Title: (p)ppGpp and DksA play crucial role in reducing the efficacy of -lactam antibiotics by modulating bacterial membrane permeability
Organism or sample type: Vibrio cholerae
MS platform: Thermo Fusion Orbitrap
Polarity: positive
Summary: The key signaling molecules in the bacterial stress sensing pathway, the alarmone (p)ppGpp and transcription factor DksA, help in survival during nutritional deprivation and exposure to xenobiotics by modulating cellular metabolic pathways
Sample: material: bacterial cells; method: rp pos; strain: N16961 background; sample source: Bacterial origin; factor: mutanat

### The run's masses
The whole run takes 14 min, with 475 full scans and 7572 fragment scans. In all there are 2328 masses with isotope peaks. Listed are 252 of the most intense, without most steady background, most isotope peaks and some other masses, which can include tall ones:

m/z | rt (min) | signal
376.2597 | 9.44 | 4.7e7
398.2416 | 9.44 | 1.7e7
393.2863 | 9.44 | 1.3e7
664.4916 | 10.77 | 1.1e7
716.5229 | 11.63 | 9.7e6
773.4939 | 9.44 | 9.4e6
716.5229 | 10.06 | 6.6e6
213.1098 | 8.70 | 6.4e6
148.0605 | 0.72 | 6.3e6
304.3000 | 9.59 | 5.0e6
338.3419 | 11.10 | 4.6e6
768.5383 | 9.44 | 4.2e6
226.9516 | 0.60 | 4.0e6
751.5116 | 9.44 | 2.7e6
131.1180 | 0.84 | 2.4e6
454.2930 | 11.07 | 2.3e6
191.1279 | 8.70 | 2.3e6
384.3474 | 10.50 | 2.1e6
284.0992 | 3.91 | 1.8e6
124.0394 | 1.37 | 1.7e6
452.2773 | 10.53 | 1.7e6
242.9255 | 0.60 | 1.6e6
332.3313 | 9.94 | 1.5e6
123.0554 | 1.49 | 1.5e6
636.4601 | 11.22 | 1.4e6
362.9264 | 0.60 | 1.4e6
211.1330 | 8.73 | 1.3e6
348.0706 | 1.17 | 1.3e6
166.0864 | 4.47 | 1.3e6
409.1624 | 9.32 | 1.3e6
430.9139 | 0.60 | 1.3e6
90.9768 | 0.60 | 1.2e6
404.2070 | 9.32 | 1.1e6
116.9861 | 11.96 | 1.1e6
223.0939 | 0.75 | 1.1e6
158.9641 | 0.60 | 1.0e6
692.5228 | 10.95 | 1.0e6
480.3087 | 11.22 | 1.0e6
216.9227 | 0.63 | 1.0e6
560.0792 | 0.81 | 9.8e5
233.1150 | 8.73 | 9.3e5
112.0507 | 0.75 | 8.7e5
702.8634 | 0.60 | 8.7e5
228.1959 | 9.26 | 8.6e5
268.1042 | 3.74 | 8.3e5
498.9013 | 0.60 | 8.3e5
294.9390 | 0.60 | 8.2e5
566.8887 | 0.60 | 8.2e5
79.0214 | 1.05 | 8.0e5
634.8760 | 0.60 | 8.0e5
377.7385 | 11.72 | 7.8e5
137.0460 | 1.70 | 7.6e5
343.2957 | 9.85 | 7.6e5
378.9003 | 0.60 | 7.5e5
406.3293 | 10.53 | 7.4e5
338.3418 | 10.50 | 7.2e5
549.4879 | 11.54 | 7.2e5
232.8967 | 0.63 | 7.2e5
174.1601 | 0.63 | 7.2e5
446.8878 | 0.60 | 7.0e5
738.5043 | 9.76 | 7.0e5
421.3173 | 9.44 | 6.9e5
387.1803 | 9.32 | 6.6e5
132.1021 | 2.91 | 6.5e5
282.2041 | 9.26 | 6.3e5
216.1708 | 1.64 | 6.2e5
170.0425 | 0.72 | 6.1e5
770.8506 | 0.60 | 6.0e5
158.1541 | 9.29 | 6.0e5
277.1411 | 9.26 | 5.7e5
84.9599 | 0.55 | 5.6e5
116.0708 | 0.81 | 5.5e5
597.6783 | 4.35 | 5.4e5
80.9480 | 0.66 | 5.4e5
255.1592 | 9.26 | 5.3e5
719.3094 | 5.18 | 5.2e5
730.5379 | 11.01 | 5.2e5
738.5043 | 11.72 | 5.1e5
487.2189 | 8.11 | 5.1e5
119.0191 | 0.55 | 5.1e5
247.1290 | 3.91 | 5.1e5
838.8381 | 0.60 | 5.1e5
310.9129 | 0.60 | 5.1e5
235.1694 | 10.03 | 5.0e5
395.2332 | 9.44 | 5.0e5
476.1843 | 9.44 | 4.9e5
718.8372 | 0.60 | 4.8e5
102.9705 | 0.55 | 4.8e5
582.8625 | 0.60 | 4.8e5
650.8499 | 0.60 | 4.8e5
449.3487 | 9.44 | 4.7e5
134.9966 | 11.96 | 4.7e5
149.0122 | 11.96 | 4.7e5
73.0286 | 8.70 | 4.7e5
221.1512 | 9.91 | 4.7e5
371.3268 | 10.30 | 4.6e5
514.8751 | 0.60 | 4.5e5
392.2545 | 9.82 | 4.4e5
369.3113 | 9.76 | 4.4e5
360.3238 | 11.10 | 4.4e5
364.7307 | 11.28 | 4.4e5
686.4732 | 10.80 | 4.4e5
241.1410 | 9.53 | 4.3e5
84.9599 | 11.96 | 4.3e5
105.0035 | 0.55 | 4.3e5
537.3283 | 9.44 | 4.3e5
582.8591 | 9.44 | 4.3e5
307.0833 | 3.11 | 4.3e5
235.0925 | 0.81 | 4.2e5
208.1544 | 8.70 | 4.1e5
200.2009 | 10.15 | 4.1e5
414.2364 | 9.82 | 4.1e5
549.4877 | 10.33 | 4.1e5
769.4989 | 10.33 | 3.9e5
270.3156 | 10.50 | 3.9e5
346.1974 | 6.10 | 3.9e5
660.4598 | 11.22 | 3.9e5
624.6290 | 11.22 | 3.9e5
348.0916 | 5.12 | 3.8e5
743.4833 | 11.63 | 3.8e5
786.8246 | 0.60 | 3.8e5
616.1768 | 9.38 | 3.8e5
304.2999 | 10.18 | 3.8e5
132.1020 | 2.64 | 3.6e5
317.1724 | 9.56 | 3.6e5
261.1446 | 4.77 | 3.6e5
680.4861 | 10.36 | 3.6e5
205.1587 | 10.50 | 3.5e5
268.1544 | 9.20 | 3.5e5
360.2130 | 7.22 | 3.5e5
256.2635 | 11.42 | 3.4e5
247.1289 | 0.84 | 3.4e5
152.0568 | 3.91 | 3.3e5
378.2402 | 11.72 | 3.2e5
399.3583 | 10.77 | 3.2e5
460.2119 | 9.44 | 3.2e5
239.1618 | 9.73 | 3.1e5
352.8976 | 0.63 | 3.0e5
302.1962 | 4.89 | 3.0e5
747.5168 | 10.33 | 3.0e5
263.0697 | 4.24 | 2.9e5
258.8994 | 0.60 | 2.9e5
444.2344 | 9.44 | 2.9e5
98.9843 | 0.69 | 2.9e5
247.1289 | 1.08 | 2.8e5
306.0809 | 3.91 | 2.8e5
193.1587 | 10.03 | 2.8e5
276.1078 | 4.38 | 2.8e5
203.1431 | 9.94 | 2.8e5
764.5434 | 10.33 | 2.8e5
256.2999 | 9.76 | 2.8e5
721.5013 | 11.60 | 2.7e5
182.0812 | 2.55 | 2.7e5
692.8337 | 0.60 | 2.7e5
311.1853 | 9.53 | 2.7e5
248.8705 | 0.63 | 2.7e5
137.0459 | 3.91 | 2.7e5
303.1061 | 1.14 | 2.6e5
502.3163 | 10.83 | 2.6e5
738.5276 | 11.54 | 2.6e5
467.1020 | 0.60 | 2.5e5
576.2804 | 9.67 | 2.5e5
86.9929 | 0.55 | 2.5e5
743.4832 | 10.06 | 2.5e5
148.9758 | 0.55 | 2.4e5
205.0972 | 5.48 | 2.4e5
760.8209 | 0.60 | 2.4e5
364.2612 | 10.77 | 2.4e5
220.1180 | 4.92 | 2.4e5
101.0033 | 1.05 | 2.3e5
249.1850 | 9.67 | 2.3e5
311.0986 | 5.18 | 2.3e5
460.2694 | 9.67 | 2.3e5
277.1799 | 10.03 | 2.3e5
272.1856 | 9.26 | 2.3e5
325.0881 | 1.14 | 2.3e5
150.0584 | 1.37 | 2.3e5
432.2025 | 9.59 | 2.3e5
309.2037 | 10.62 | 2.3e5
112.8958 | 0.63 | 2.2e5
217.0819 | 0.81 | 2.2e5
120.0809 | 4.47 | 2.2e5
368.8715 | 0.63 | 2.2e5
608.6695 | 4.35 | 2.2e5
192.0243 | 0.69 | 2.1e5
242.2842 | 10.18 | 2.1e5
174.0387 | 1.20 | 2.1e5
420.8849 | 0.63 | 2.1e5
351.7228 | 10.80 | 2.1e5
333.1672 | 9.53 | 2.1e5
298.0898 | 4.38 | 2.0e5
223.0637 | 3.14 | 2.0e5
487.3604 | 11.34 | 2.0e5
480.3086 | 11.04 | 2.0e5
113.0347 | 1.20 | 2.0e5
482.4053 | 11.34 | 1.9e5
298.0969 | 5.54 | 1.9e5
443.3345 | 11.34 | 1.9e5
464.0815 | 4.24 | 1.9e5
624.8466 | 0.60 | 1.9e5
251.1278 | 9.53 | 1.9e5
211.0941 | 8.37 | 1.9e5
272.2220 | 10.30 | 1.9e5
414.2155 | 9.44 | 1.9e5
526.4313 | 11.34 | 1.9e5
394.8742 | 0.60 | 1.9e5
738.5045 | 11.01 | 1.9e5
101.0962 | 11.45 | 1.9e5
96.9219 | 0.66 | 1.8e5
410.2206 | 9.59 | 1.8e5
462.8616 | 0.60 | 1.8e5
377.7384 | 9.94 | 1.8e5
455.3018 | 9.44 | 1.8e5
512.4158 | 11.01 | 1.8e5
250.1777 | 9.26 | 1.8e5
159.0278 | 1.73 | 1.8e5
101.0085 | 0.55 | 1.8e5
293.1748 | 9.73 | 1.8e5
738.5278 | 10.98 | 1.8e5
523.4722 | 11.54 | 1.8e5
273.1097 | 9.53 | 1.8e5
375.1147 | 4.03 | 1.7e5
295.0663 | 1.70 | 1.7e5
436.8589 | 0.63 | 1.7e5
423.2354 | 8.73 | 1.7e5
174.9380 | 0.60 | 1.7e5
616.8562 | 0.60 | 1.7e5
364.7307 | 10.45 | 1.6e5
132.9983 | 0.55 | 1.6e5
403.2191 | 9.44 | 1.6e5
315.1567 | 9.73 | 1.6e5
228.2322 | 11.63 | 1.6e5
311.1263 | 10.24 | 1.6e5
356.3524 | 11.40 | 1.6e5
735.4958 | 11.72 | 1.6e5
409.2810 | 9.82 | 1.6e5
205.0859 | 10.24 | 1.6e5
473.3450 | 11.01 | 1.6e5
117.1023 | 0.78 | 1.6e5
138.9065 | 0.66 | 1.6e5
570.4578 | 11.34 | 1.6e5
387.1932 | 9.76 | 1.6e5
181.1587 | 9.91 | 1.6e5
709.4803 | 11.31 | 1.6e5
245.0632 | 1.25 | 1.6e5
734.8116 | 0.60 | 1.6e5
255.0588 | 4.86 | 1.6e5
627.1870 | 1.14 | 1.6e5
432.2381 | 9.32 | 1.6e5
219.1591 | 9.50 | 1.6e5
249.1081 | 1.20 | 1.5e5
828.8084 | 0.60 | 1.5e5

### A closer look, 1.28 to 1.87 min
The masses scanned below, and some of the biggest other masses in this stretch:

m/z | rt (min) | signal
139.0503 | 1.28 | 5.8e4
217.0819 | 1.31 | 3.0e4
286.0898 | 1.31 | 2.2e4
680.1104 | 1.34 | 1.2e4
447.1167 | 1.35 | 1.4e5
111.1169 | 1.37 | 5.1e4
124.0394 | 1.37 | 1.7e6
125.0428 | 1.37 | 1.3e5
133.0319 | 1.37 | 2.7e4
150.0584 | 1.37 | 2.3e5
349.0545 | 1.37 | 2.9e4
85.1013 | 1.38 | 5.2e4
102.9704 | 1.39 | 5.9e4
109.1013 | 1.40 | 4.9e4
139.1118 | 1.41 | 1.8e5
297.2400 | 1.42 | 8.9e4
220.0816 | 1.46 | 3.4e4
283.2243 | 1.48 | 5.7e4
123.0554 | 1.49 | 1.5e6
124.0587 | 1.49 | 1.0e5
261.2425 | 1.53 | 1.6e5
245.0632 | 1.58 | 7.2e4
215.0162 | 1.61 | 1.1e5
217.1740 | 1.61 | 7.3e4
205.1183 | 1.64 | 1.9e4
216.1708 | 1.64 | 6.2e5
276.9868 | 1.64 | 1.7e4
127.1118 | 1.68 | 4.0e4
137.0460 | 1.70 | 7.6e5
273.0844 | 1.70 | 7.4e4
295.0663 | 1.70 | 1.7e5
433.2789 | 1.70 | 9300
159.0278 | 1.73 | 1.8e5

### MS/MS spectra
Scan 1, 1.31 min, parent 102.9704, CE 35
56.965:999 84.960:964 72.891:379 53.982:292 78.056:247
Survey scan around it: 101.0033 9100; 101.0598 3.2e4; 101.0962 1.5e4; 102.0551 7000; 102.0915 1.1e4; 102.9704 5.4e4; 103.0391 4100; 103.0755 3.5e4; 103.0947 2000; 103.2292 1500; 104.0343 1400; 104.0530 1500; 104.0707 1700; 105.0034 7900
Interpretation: Likely inorganic or metal-containing ion. (p = 0.65)

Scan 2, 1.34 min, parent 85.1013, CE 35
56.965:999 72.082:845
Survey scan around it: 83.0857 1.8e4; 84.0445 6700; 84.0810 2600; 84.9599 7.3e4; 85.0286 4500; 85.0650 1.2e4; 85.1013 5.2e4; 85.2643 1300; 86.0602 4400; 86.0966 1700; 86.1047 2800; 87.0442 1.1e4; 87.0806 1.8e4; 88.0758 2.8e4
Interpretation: Tentative composition C6H13+. A better scan would help confirm this. Some main peaks are unassigned, so the spectrum may be mixed. The spectrum may be mixed.

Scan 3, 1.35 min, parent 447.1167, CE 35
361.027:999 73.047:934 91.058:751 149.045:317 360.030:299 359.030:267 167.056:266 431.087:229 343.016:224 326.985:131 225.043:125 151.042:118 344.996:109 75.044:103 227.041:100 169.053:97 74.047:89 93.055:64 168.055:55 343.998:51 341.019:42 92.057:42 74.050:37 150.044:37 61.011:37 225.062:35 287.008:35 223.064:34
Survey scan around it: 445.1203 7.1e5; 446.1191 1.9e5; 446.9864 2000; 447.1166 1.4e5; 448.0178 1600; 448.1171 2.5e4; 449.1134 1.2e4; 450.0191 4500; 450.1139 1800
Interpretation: Low-mass fragments fit 149.045 C5H9O5+, 93.055 C3H9O3+, 75.044 C3H7O2+.

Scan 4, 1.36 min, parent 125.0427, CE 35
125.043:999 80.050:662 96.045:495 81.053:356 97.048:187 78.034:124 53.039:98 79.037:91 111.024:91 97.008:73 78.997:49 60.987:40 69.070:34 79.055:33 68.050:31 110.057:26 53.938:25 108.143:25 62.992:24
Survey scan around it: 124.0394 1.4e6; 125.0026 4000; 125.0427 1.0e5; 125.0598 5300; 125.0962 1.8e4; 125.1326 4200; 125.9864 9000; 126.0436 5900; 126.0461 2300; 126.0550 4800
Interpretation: [M+H]+ of C6H5NO2, probably nicotinic acid, O=C(O)c1cccnc1. The selected precursor is its M+1 isotope peak. (p = 0.70)

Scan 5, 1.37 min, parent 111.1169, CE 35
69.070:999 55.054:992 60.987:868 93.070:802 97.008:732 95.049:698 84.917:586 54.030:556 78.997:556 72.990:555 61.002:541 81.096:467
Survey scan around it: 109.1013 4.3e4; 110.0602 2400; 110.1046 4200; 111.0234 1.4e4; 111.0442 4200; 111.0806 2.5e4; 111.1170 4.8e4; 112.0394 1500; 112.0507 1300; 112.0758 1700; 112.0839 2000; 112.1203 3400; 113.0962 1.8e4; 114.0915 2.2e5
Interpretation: Composition C8H15+; not identified further. Some main peaks are unassigned, so the spectrum may be mixed.

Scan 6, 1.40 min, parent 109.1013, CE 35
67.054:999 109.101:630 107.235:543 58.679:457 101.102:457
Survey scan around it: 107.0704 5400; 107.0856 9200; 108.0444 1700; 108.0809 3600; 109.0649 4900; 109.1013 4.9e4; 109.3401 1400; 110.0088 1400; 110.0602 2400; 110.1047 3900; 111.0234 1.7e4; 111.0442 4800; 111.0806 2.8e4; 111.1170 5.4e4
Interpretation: Composition C8H13+; not identified further. A better scan would help confirm this.

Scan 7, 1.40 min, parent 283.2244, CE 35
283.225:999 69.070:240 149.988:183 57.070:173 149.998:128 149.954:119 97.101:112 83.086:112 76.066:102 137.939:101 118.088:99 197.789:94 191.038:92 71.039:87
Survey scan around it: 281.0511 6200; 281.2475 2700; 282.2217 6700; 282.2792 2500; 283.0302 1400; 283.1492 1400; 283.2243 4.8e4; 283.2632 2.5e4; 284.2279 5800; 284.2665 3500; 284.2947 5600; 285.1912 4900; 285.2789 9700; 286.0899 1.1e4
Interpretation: Composition C15H32NaO3+; not identified further. This ion alone may not settle the call.

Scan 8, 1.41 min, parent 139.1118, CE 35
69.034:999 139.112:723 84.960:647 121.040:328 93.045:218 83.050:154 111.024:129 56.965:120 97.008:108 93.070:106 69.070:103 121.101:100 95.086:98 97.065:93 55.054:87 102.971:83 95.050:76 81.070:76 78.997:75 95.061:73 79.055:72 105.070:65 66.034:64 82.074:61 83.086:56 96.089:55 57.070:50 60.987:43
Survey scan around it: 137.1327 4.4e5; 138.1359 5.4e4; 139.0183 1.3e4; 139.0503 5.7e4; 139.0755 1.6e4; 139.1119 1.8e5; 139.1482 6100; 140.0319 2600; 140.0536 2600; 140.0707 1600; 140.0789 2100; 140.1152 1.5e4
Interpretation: Ion C9H15O+, likely [M+H]+ of C9H14O; structure open.

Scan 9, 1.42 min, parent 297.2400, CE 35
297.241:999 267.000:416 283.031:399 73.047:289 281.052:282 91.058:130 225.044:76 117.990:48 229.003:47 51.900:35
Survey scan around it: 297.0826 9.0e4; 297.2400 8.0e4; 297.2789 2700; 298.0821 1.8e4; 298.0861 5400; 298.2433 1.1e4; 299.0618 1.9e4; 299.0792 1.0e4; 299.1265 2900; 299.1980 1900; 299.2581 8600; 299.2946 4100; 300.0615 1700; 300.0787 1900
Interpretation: Composition C16H34NaO3+; not identified further. This ion alone may not settle the call. Some main peaks are unassigned, so the spectrum may be mixed. The spectrum may be mixed.

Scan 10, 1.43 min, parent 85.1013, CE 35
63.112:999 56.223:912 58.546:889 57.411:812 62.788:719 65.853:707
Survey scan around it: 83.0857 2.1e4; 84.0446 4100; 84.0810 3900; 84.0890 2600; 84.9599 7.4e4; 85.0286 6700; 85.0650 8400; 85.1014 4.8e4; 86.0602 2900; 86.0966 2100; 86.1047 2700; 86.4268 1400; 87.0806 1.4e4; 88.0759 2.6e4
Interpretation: Tentative composition C6H13+. A better scan would help confirm this. Some main peaks are unassigned, so the spectrum may be mixed. The spectrum may be mixed.

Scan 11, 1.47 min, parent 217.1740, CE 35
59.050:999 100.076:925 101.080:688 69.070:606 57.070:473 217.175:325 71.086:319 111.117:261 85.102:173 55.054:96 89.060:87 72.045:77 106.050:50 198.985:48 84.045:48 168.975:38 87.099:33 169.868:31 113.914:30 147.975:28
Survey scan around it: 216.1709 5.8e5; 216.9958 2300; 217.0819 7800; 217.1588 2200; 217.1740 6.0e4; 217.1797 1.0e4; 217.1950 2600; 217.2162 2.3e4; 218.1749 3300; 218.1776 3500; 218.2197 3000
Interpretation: Tentatively N-[3-(3-acetamidopropylamino)propyl]acetamide, CC(=O)NCCCNCCCNC(C)=O (C10H21N3O2, [M+H]+). The selected precursor is its M+1 isotope peak. (p = 0.60)

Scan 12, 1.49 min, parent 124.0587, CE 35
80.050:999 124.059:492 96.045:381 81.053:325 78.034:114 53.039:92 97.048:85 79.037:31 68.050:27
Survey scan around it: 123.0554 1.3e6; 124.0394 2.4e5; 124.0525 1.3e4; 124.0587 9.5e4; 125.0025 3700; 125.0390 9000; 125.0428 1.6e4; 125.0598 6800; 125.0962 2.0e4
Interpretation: [M+H]+ of C6H6N2O, probably Nicotinamide, NC(=O)c1cccnc1. (p = 0.85) Likely class: Pyridines and derivatives. The selected precursor is its M+1 isotope peak. The spectrum may be mixed.

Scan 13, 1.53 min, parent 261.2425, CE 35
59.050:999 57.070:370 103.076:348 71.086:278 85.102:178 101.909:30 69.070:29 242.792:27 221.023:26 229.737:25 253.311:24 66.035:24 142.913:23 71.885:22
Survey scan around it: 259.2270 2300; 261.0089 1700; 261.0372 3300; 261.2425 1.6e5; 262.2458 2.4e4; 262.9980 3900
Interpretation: Ion C15H33O3+, likely [M+H]+ of C15H32O3; structure open. (p = 0.96). Likely class: Organooxygen compounds.
Structure candidates for C15H32O3 [M+H]+, most likely first: 1-[2-(2-methoxyethoxy)ethoxy]decane, CCCCCCCCCCOCCOCCOC: 0.45; something else: 0.55
Assigned peaks: 57.070 C4H9+; 59.050 C3H7O+; 71.086 C5H11+; 85.102 C6H13+; 103.076 C5H11O2+

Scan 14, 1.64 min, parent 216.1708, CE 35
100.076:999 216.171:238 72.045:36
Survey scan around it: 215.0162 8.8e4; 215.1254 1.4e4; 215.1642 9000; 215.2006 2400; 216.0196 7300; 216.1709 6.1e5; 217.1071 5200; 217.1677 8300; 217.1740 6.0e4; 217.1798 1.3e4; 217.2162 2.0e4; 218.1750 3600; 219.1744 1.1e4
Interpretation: Composition C10H22N3O2+; not identified further. (p = 1.00).
Assigned peaks: 100.076 C5H10NO+; 216.171 C10H22N3O2+ (precursor)

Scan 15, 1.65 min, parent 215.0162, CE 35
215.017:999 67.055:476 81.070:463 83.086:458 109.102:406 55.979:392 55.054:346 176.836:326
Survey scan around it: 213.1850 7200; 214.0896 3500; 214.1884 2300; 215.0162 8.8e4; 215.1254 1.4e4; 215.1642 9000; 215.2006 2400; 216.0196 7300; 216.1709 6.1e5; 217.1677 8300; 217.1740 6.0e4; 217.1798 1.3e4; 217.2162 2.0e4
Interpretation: Composition C6H8NaO7+; not identified further. This ion alone may not settle the call.

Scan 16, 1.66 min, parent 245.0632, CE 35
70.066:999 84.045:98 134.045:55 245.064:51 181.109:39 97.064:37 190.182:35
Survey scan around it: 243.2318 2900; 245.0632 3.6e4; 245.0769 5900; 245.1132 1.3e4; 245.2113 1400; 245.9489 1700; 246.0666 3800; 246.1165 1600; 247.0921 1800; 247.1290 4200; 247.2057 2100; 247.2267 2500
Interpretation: Low-mass fragments fit 84.045 C4H6NO+, 70.066 C4H8N+.

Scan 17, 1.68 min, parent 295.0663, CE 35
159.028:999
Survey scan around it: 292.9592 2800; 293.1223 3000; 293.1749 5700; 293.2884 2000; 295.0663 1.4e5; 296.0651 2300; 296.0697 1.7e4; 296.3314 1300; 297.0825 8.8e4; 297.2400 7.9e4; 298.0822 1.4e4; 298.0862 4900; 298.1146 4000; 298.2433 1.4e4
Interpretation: Composition C10H8N8NaO2+; not identified further. This ion alone may not settle the call. (p = 0.96).
Assigned peaks: 159.028 C5H4N4NaO+

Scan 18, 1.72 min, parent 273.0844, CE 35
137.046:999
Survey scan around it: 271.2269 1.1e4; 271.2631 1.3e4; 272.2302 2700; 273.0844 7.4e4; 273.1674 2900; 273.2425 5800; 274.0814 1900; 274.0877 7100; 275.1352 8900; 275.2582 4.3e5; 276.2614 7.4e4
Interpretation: Composition C10H9N8O2+; not identified further. (p = 0.98). Likely class: Imidazopyrimidines.
Assigned peaks: 137.046 C5H5N4O+

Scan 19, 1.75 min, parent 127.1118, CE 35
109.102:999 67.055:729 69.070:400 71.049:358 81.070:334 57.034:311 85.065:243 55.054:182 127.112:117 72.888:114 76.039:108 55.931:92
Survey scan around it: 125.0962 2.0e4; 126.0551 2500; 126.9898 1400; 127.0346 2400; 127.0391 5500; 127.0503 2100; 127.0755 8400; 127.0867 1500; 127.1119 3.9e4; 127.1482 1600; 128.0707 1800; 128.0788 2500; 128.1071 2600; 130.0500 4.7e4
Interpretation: Ion C8H15O+, likely [M+H]+ of C8H14O; structure open. (p = 0.92).
Assigned peaks: 55.054 C4H7+ loss of C4H8O; 57.034 C3H5O+ loss of C5H10; 67.055 C5H7+ loss of C3H8O; 69.070 C5H9+ loss of C3H6O; 71.049 C4H7O+ loss of C4H8; 81.070 C6H9+ loss of C2H6O; 85.065 C5H9O+ loss of C3H6; 109.102 C8H13+ loss of H2O; 127.112 C8H15O+ (precursor)

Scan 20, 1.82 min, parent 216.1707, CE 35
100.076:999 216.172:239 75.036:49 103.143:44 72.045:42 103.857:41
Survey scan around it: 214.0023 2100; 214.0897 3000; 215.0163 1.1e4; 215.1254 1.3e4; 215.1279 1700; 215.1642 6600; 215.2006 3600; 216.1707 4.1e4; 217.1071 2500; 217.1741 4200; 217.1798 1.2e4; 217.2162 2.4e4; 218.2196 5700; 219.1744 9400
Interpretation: Tentative composition C10H22N3O2+. (p = 0.81).
Assigned peaks: 72.045 C3H6NO+; 100.076 C5H10NO+; 216.172 C10H22N3O2+ (precursor)

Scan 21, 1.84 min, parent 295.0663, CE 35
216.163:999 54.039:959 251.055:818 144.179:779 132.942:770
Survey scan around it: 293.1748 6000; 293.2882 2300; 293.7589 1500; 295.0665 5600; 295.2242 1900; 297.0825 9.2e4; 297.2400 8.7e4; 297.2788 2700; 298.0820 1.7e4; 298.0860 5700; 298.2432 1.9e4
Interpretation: Tentative composition C10H8N8NaO2+. This ion alone may not settle the call. Some main peaks are unassigned, so the spectrum may be mixed.

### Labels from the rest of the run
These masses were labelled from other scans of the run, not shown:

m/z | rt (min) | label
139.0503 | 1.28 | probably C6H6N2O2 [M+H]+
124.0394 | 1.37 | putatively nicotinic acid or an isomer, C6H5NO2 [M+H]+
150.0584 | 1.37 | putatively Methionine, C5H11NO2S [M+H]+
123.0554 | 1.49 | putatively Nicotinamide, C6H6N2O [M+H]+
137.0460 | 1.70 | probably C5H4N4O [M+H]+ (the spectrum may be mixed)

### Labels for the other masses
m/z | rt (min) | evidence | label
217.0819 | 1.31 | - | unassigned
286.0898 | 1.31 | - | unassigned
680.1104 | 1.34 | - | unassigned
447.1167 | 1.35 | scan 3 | unassigned
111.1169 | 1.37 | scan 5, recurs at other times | probably C8H15+ (the spectrum may be mixed) (perhaps background, or a peak's tail)
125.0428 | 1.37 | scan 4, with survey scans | probably an isotope peak of 124.0394
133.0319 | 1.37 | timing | probably [M+H-NH3]+ of the molecule that gives 150.0584 (putatively Methionine)
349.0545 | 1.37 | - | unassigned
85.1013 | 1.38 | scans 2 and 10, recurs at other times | tentatively C6H13+ (the spectrum may be mixed) (perhaps background, or a peak's tail)
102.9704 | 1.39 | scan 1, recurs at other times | probably an inorganic or metal-containing ion (perhaps background, or a peak's tail)
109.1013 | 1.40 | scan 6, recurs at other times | probably C8H13+ (perhaps background, or a peak's tail)
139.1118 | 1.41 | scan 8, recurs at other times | probably C9H14O [M+H]+ (perhaps background, or a peak's tail)
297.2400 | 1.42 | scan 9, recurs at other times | probably C16H34NaO3+ (the spectrum may be mixed) (perhaps background, or a peak's tail)
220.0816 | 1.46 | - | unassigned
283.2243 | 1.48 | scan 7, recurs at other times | probably C15H32NaO3+ (perhaps background, or a peak's tail)
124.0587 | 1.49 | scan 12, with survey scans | probably an isotope peak of 123.0554
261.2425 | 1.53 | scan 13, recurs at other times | probably C15H32O3 [M+H]+ (perhaps background, or a peak's tail)
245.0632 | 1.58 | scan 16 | unassigned
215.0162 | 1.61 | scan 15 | probably C6H8NaO7+
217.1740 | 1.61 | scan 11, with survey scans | probably an isotope peak of 216.1708
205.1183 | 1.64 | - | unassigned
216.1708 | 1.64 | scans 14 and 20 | C10H22N3O2+
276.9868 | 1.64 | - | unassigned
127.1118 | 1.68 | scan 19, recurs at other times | probably C8H14O [M+H]+ (perhaps background, or a peak's tail)
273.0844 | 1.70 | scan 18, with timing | probably [2M+H]+ of the molecule that gives 137.0460 (C5H4N4O)
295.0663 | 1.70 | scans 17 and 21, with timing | probably [2M+Na]+ of the molecule that gives 137.0460 (C5H4N4O)
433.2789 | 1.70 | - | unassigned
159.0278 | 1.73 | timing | probably [M+Na]+ of the molecule that gives 137.0460 (C5H4N4O)

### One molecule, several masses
- At 1.37 min, 2 masses probably come from one molecule, putatively Methionine (C5H11NO2S): 150.0584 [M+H]+ and 133.0319 [M+H-NH3]+.
- At 1.70 min, 4 masses probably come from one molecule, C5H4N4O: 137.0460 [M+H]+, 159.0278 [M+Na]+, 273.0844 [2M+H]+ and 295.0663 [2M+Na]+.